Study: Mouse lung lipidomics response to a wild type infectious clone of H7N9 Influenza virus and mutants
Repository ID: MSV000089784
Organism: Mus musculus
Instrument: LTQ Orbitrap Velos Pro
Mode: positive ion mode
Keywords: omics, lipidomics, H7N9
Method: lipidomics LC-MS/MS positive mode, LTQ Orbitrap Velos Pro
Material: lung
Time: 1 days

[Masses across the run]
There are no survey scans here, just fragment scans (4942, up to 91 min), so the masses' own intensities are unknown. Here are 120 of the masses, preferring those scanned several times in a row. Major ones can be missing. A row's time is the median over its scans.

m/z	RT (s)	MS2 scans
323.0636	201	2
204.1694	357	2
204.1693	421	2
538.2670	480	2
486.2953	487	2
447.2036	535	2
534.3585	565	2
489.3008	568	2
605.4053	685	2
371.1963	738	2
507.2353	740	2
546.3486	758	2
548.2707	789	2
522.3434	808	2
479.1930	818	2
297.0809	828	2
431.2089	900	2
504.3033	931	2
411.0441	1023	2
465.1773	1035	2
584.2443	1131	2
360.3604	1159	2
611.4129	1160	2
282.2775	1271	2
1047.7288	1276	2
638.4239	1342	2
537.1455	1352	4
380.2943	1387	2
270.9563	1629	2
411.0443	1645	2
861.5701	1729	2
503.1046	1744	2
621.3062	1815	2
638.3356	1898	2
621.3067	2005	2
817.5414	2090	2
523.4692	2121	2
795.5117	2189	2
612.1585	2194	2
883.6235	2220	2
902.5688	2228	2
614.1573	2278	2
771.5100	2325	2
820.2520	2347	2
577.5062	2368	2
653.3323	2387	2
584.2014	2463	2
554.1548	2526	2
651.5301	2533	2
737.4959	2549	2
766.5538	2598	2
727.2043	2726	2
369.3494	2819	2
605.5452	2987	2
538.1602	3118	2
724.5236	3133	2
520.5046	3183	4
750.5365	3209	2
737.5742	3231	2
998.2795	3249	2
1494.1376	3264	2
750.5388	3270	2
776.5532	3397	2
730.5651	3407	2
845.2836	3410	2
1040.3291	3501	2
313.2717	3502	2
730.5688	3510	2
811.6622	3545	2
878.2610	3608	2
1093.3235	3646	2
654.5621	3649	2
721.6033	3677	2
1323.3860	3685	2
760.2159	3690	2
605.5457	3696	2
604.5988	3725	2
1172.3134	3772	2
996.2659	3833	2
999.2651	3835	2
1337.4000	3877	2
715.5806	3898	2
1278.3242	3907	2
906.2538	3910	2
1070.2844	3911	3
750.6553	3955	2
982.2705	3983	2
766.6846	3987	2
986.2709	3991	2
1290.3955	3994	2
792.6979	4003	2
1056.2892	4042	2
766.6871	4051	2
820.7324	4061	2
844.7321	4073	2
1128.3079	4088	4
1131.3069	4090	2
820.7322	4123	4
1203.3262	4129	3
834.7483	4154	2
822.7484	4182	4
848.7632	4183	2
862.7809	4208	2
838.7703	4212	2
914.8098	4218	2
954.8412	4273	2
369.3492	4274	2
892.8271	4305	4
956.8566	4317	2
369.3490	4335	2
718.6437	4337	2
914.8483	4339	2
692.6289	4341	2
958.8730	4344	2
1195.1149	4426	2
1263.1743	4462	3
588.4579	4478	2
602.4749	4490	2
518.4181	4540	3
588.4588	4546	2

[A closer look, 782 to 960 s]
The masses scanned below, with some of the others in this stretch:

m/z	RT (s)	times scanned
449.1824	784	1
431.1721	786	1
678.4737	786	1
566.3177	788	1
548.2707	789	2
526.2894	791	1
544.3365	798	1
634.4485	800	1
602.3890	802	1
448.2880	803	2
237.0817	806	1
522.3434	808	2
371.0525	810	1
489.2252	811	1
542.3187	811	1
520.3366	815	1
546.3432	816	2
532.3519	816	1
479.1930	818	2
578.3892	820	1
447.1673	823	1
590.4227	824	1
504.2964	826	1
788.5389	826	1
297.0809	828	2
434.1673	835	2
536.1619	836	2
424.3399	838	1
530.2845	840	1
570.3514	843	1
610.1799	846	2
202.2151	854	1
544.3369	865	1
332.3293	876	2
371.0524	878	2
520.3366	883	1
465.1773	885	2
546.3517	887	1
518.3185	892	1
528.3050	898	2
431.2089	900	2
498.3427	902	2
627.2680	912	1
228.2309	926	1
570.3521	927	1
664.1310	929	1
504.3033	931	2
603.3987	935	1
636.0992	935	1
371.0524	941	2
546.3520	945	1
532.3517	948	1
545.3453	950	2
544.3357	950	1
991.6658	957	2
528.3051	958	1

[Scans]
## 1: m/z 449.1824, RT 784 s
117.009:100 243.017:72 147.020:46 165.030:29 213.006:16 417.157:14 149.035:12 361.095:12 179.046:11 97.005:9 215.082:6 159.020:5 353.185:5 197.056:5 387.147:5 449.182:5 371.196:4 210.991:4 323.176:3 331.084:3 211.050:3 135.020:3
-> Tentative composition C20H35O7P2+.
Assigned peaks:
- 97.005 = CH6O3P+
- 147.020 = C5H8O3P+
- 149.035 = C5H10O3P+
- 159.020 = C6H8O3P+
- 165.030 = C5H10O4P+
- 179.046 = C6H12O4P+
- 210.991 = C5H9O5P2+
- 213.006 = C5H11O5P2+
- 215.082 = C10H16O3P+
- 243.017 = C6H13O6P2+
- 353.185 = C19H30O4P+
- 361.095 = C15H23O6P2+
- 387.147 = C18H29O5P2+
- 417.157 = C19H31O6P2+
- 449.182 = C20H35O7P2+ (precursor)

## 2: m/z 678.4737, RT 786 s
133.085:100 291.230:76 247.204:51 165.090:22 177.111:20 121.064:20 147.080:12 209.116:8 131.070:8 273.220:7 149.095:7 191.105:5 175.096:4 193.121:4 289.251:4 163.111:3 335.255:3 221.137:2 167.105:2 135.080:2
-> Tentatively CCCCCCCCCc1ccc(OCCOCCOCCOCCOCCOCCOCCOCCOCCOCCO)cc1 or a related isomer (C35H64O11, [M+NH4]+). Likely class: Phenol ethers.
Chance of each structure for C35H64O11 [M+NH4]+:
- 0.18 CCCCCCCCCc1ccc(OCCOCCOCCOCCOCCOCCOCCOCCOCCOCCO)cc1
- 0.06 CC(C)CC(C)CC(C)c1ccc(OCCOCCOCCOCCOCCOCCOCCOCCOCCOCCO)cc1
- 0.06 CCC(C)CCC(CC)c1ccc(OCCOCCOCCOCCOCCOCCOCCOCCOCCOCCO)cc1
- 0.04 CCCCCCC(C)(C)c1ccc(OCCOCCOCCOCCOCCOCCOCCOCCOCCOCCO)cc1
- 0.03 CC(C)CCCCCCc1ccc(OCCOCCOCCOCCOCCOCCOCCOCCOCCOCCO)cc1
- 0.63 something else
Assigned peaks:
- 121.064 = C8H9O+
- 131.070 = C6H11O3+
- 133.085 = C6H13O3+
- 147.080 = C10H11O+
- 149.095 = C10H13O+
- 165.090 = C10H13O2+
- 175.096 = C8H15O4+
- 177.111 = C8H17O4+
- 191.105 = C12H15O2+
- 209.116 = C12H17O3+
- 247.204 = C17H27O+
- 273.220 = C19H29O+
- 291.230 = C19H31O2+

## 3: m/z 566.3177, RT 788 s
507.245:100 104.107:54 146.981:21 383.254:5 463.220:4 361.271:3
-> Probably LPC 20:4, C28H50NO7P, as [M+Na]+.
Assigned peaks:
- 104.107 = C5H14NO+
- 146.981 = C2H5NaO4P+
- 507.245 = C25H41NaO7P+

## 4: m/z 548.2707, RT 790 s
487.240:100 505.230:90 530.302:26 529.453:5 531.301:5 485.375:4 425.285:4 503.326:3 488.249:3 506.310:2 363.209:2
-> Composition C27H44NNaO7P+; not identified further. A better scan would help confirm this. Much of the strong signal is not assigned to this ion.

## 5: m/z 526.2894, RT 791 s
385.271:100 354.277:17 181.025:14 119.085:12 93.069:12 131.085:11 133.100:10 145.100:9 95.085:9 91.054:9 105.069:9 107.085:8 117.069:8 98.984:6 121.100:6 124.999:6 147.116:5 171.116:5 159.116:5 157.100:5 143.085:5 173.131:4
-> LPE 22:6, C27H44NO7P, [M+H]+; lysophosphatidylethanolamine by its class-specific fragments. Double-bond position and branching are not determined.
Assigned peaks:
- 91.054 = C7H7+
- 93.069 = C7H9+
- 95.085 = C7H11+
- 98.984 = H4O4P+
- 105.069 = C8H9+
- 107.085 = C8H11+
- 117.069 = C9H9+
- 119.085 = C9H11+
- 121.100 = C9H13+
- 131.085 = C10H11+
- 133.100 = C10H13+
- 143.085 = C11H11+
- 145.100 = C11H13+
- 147.116 = C11H15+
- 157.100 = C12H13+
- 159.116 = C12H15+
- 171.116 = C13H15+
- 173.131 = C13H17+
- 181.025 = C5H10O5P+
- 354.277 = C24H36NO+
- 385.271 = C25H37O3+

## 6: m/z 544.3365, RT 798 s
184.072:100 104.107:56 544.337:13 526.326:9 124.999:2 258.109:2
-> lysophosphatidylcholine; LPC 20:4; C28H50NO7P; [M+H]+. The chain is known only by its carbons and double bonds.
Assigned peaks:
- 104.107 = C5H14NO+
- 184.072 = C5H15NO4P+
- 526.326 = C28H49NO6P+
- 544.337 = C28H51NO7P+ (precursor)

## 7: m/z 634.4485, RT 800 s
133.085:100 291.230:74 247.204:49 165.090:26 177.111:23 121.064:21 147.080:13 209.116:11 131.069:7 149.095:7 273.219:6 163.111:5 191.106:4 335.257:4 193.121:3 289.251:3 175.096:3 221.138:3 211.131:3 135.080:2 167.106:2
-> Nonoxynol-9, CCCCCCCCCc1ccc(OCCOCCOCCOCCOCCOCCOCCOCCOCCO)cc1 or a close isomer (C33H60O10, [M+NH4]+). Likely class: Phenol ethers.
Chance of each structure for C33H60O10 [M+NH4]+:
- 0.26 Nonoxynol-9, CCCCCCCCCc1ccc(OCCOCCOCCOCCOCCOCCOCCOCCOCCO)cc1
- 0.07 CCC(C)CCC(CC)c1ccc(OCCOCCOCCOCCOCCOCCOCCOCCOCCO)cc1
- 0.06 CCC(C)CC(C)(CC)c1ccc(OCCOCCOCCOCCOCCOCCOCCOCCOCCO)cc1
- 0.05 CCCCCCC(C)(C)c1ccc(OCCOCCOCCOCCOCCOCCOCCOCCOCCO)cc1
- 0.56 something else
Assigned peaks:
- 121.064 = C8H9O+
- 131.069 = C6H11O3+
- 133.085 = C6H13O3+
- 147.080 = C10H11O+
- 149.095 = C10H13O+
- 163.111 = C11H15O+
- 165.090 = C10H13O2+
- 177.111 = C8H17O4+
- 191.106 = C12H15O2+
- 209.116 = C12H17O3+
- 247.204 = C17H27O+
- 273.219 = C19H29O+
- 291.230 = C19H31O2+

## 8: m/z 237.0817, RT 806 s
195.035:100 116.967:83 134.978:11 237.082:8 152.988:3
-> Likely inorganic or metal-containing ion.

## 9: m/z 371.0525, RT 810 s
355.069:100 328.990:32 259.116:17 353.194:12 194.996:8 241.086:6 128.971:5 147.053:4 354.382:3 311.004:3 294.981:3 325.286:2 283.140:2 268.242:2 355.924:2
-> Likely metal adduct ion. A better scan would help confirm this.

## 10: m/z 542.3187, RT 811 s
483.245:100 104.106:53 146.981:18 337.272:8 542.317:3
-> C26H50NNaO7P+; most likely C26H50NO7P as [M+Na]+. No structure assigned. Likely class: Glycerophospholipids.
Assigned peaks:
- 104.106 = C5H14NO+
- 146.981 = C2H5NaO4P+
- 337.272 = C21H37O3+
- 483.245 = C23H41NaO7P+
- 542.317 = C26H50NNaO7P+ (precursor)

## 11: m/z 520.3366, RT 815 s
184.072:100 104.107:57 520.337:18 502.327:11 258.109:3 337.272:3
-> Comes out with scan 10, and the two masses fit one molecule, C26H50NO7P, as [M+Na]+ there and [M+H]+ here. Fragments are those of a lysophosphatidylcholine. Mass fits LPC 18:2, C26H50NO7P, as [M+H]+.
Assigned peaks:
- 104.107 = C5H14NO+
- 184.072 = C5H15NO4P+
- 502.327 = C26H49NO6P+
- 520.337 = C26H51NO7P+ (precursor)

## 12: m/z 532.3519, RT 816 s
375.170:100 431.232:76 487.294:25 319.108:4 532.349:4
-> Losses from the precursor: C2H7N to 487.294. Candidate ion formulas, none certain: C31H51NO4P+ 0.26. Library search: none.

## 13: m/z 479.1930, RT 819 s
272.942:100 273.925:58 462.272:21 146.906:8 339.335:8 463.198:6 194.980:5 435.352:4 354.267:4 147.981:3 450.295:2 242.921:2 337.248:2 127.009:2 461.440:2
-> Tentative composition C21H37O8P2+. A better scan would help confirm this. Much of the strong signal is not assigned to this ion.

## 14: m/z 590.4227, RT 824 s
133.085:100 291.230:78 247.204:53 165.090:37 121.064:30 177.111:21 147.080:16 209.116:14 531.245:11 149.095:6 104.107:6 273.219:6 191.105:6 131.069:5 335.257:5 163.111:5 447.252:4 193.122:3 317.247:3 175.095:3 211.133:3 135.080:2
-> Tentatively CCCCCCCCCc1ccc(OCCOCCOCCOCCOCCOCCOCCOCCO)cc1 or a related isomer (C31H56O9, [M+NH4]+). Likely class: Phenol ethers.
Chance of each structure for C31H56O9 [M+NH4]+:
- 0.26 CCCCCCCCCc1ccc(OCCOCCOCCOCCOCCOCCOCCOCCO)cc1
- 0.08 CCCCCCC(C)(C)c1ccc(OCCOCCOCCOCCOCCOCCOCCOCCO)cc1
- 0.04 CCCCC(CCCC)c1ccc(OCCOCCOCCOCCOCCOCCOCCOCCO)cc1
- 0.04 CCC(C)CCC(CC)c1ccc(OCCOCCOCCOCCOCCOCCOCCOCCO)cc1
- 0.58 something else
Assigned peaks:
- 121.064 = C8H9O+
- 131.069 = C6H11O3+
- 147.080 = C10H11O+
- 149.095 = C10H13O+
- 163.111 = C11H15O+
- 165.090 = C10H13O2+
- 191.105 = C12H15O2+
- 209.116 = C12H17O3+
- 247.204 = C17H27O+
- 273.219 = C19H29O+
- 291.230 = C19H31O2+

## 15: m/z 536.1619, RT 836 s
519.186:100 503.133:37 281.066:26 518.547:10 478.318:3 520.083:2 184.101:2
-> Likely siloxane background ion. A better scan would help confirm this.

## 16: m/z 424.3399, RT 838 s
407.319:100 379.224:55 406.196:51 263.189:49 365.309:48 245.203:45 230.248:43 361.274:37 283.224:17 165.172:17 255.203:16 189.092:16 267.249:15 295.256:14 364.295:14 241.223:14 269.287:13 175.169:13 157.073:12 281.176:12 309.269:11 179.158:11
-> Tentative composition C25H46NO4+.

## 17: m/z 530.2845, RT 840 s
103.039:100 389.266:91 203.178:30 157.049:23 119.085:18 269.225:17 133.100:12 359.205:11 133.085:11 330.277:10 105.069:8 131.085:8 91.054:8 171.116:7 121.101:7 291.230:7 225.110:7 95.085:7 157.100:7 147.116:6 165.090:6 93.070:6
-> C26H45NO8P+; most likely C26H44NO8P as [M+H]+. No structure assigned. Likely class: Glycerophospholipids.
Chance of each structure for C26H44NO8P [M+H]+:
- 0.07 CCCCCC=CCC=CCC=CCC=CCCCC(=O)OCC(COP(=O)(O)OCCN)OC=O (in silico)
- 0.06 CCCCCC=CCC=CCC=CCC=CCCCC(=O)OC(COC=O)COP(=O)(O)OCCN (in silico)
- 0.87 something else
Assigned peaks:
- 91.054 = C7H7+
- 93.070 = C7H9+
- 95.085 = C7H11+
- 103.039 = C4H7O3+
- 105.069 = C8H9+
- 119.085 = C9H11+
- 121.101 = C9H13+
- 131.085 = C10H11+
- 133.085 = C6H13O3+
- 133.100 = C10H13+
- 147.116 = C11H15+
- 157.049 = C7H9O4+
- 157.100 = C12H13+
- 165.090 = C10H13O2+
- 171.116 = C13H15+
- 203.178 = C15H23+
- 225.110 = C12H17O4+
- 269.225 = C20H29+
- 291.230 = C19H31O2+
- 330.277 = C22H36NO+
- 389.266 = C24H37O4+

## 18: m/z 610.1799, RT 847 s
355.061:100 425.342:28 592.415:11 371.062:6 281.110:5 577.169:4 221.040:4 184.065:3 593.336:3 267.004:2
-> Likely siloxane background ion. A better scan would help confirm this.

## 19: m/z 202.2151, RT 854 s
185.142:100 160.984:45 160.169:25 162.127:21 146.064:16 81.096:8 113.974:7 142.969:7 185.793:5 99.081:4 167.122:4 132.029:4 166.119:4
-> Tentative composition C12H28NO+. Much of the strong signal is not assigned to this ion.

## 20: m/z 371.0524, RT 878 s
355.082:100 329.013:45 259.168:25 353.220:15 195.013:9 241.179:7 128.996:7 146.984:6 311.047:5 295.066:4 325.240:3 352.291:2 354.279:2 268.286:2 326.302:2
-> Likely metal adduct ion. A better scan would help confirm this.

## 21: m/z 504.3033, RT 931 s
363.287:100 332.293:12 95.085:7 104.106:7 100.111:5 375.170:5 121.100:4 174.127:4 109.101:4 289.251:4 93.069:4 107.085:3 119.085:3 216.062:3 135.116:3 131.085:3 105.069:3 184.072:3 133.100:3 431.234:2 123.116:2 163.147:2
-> lysophosphatidylethanolamine; LPE 20:3; C25H46NO7P; [M+H]+. Double-bond position and branching are not determined.
Assigned peaks:
- 95.085 = C7H11+
- 100.111 = C6H14N+
- 109.101 = C8H13+
- 121.100 = C9H13+
- 174.127 = C12H16N+
- 289.251 = C20H33O+
- 332.293 = C22H38NO+
- 363.287 = C23H39O3+

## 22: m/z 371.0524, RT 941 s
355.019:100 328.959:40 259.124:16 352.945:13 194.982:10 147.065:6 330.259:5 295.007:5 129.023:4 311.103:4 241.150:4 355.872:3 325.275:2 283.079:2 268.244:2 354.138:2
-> Likely metal adduct ion. A better scan would help confirm this.

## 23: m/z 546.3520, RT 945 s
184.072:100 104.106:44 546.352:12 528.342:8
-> Level 3: LPC 20:3 | C28H52NO7P | [M+H]+.
Assigned peaks:
- 104.106 = C5H14NO+
- 184.072 = C5H15NO4P+
- 528.342 = C28H51NO6P+
- 546.352 = C28H53NO7P+ (precursor)

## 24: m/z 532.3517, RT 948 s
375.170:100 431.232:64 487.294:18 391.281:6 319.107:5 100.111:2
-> Losses from the precursor: C2H7N to 487.294. Candidate ion formulas, none certain: C31H51NO4P+ 0.82. The first would be C31H50NO4P as [M+H]+. Under C31H51NO4P+: assigned product ions: 487.294 C29H44O4P+, 431.232 C25H36O4P+, 375.170 C21H28O4P+, 319.107 C17H20O4P+. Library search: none.

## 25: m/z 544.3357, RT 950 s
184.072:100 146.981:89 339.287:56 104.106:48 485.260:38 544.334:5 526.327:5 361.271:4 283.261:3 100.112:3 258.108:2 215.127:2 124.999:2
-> Composition C26H52NNaO7P+; not identified further. Likely class: Glycerophospholipids.
Assigned peaks:
- 104.106 = C5H14NO+
- 146.981 = C2H5NaO4P+
- 339.287 = C21H39O3+
- 485.260 = C23H43NaO7P+
- 544.334 = C26H52NNaO7P+ (precursor)

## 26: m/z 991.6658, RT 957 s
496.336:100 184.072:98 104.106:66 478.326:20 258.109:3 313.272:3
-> Composition C48H101N2O14P2+; not identified further. Likely class: Glycerophospholipids.
Assigned peaks:
- 104.106 = C5H14NO+
- 184.072 = C5H15NO4P+
- 478.326 = C24H49NO6P+
- 496.336 = C24H51NO7P+

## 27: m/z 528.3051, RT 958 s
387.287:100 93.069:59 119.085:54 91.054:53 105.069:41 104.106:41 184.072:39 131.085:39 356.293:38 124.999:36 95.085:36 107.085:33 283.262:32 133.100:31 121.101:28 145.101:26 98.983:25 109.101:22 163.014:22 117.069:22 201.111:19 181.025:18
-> Composition C27H47NO7P+; not identified further. Likely class: Glycerophospholipids.
Assigned peaks:
- 91.054 = C7H7+
- 93.069 = C7H9+
- 95.085 = C7H11+
- 98.983 = H4O4P+
- 104.106 = C5H14NO+
- 105.069 = C8H9+
- 107.085 = C8H11+
- 109.101 = C8H13+
- 117.069 = C9H9+
- 119.085 = C9H11+
- 121.101 = C9H13+
- 124.999 = C2H6O4P+
- 131.085 = C10H11+
- 133.100 = C10H13+
- 145.101 = C11H13+
- 163.014 = C5H8O4P+
- 181.025 = C5H10O5P+
- 184.072 = C5H15NO4P+
- 201.111 = C10H17O4+
- 283.262 = C18H35O2+
- 356.293 = C24H38NO+
- 387.287 = C25H39O3+

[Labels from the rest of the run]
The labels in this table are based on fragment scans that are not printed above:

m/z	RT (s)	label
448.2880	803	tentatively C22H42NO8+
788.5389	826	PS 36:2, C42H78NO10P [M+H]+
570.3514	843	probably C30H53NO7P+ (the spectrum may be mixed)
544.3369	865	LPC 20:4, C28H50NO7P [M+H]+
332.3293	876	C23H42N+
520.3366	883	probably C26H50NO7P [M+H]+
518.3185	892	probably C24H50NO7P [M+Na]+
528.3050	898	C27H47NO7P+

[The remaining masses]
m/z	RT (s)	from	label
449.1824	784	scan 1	tentatively C20H35O7P2+
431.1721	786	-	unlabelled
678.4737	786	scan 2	tentatively CCCCCCCCCc1ccc(OCCOCCOCCOCCOCCOCCOCCOCCOCCOCCO)cc1 or an isomer, C35H64O11 [M+NH4]+, usually a lab contaminant
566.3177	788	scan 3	likely LPC 20:4, C28H50NO7P [M+Na]+
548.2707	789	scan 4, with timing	probably [M+Na]+ of the molecule that gives 526.2894 (LPE 22:6)
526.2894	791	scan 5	LPE 22:6, C27H44NO7P [M+H]+
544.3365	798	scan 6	LPC 20:4, C28H50NO7P [M+H]+
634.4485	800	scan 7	Nonoxynol-9 or an isomer, C33H60O10 [M+NH4]+, usually a lab contaminant
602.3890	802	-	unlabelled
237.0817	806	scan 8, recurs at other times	probably an inorganic or metal-containing ion (perhaps background, or a peak's tail)
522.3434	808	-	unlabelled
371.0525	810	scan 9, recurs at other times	probably a metal adduct ion (perhaps background, or a peak's tail)
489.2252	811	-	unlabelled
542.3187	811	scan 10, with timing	probably [M+Na]+ of the molecule that gives 520.3366 (LPC 18:2)
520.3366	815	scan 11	LPC 18:2, C26H50NO7P [M+H]+
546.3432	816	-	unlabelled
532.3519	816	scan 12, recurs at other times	unlabelled (perhaps background, or a peak's tail)
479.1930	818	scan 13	tentatively C21H37O8P2+ (the spectrum may be mixed)
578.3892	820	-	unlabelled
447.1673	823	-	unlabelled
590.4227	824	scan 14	tentatively CCCCCCCCCc1ccc(OCCOCCOCCOCCOCCOCCOCCOCCO)cc1 or an isomer, C31H56O9 [M+NH4]+, usually a lab contaminant
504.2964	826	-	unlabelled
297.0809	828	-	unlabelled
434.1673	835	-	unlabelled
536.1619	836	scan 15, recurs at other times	probably a siloxane background ion (perhaps background, or a peak's tail)
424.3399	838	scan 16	tentatively C25H46NO4+
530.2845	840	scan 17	probably C26H44NO8P [M+H]+
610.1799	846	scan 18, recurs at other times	probably a siloxane background ion (perhaps background, or a peak's tail)
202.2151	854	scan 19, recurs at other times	tentatively C12H28NO+ (the spectrum may be mixed) (perhaps background, or a peak's tail)
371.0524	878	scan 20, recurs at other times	probably a metal adduct ion (perhaps background, or a peak's tail)
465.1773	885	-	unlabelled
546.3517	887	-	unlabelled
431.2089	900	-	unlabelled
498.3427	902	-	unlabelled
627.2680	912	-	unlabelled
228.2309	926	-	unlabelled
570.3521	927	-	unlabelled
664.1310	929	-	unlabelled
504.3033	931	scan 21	LPE 20:3, C25H46NO7P [M+H]+
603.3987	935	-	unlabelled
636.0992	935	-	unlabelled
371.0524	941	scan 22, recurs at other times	probably a metal adduct ion (perhaps background, or a peak's tail)
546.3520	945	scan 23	LPC 20:3, C28H52NO7P [M+H]+
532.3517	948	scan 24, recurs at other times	unlabelled (perhaps background, or a peak's tail)
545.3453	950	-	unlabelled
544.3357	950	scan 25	C26H52NNaO7P+
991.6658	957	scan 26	C48H101N2O14P2+
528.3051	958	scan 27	C27H47NO7P+

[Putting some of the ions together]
- At 791 s, 2 masses probably come from one molecule, LPE 22:6 (C27H44NO7P): 526.2894 [M+H]+ and 548.2707 [M+Na]+.
- At 815 s, 2 masses probably come from one molecule, LPC 18:2 (C26H50NO7P): 520.3366 [M+H]+ and 542.3187 [M+Na]+.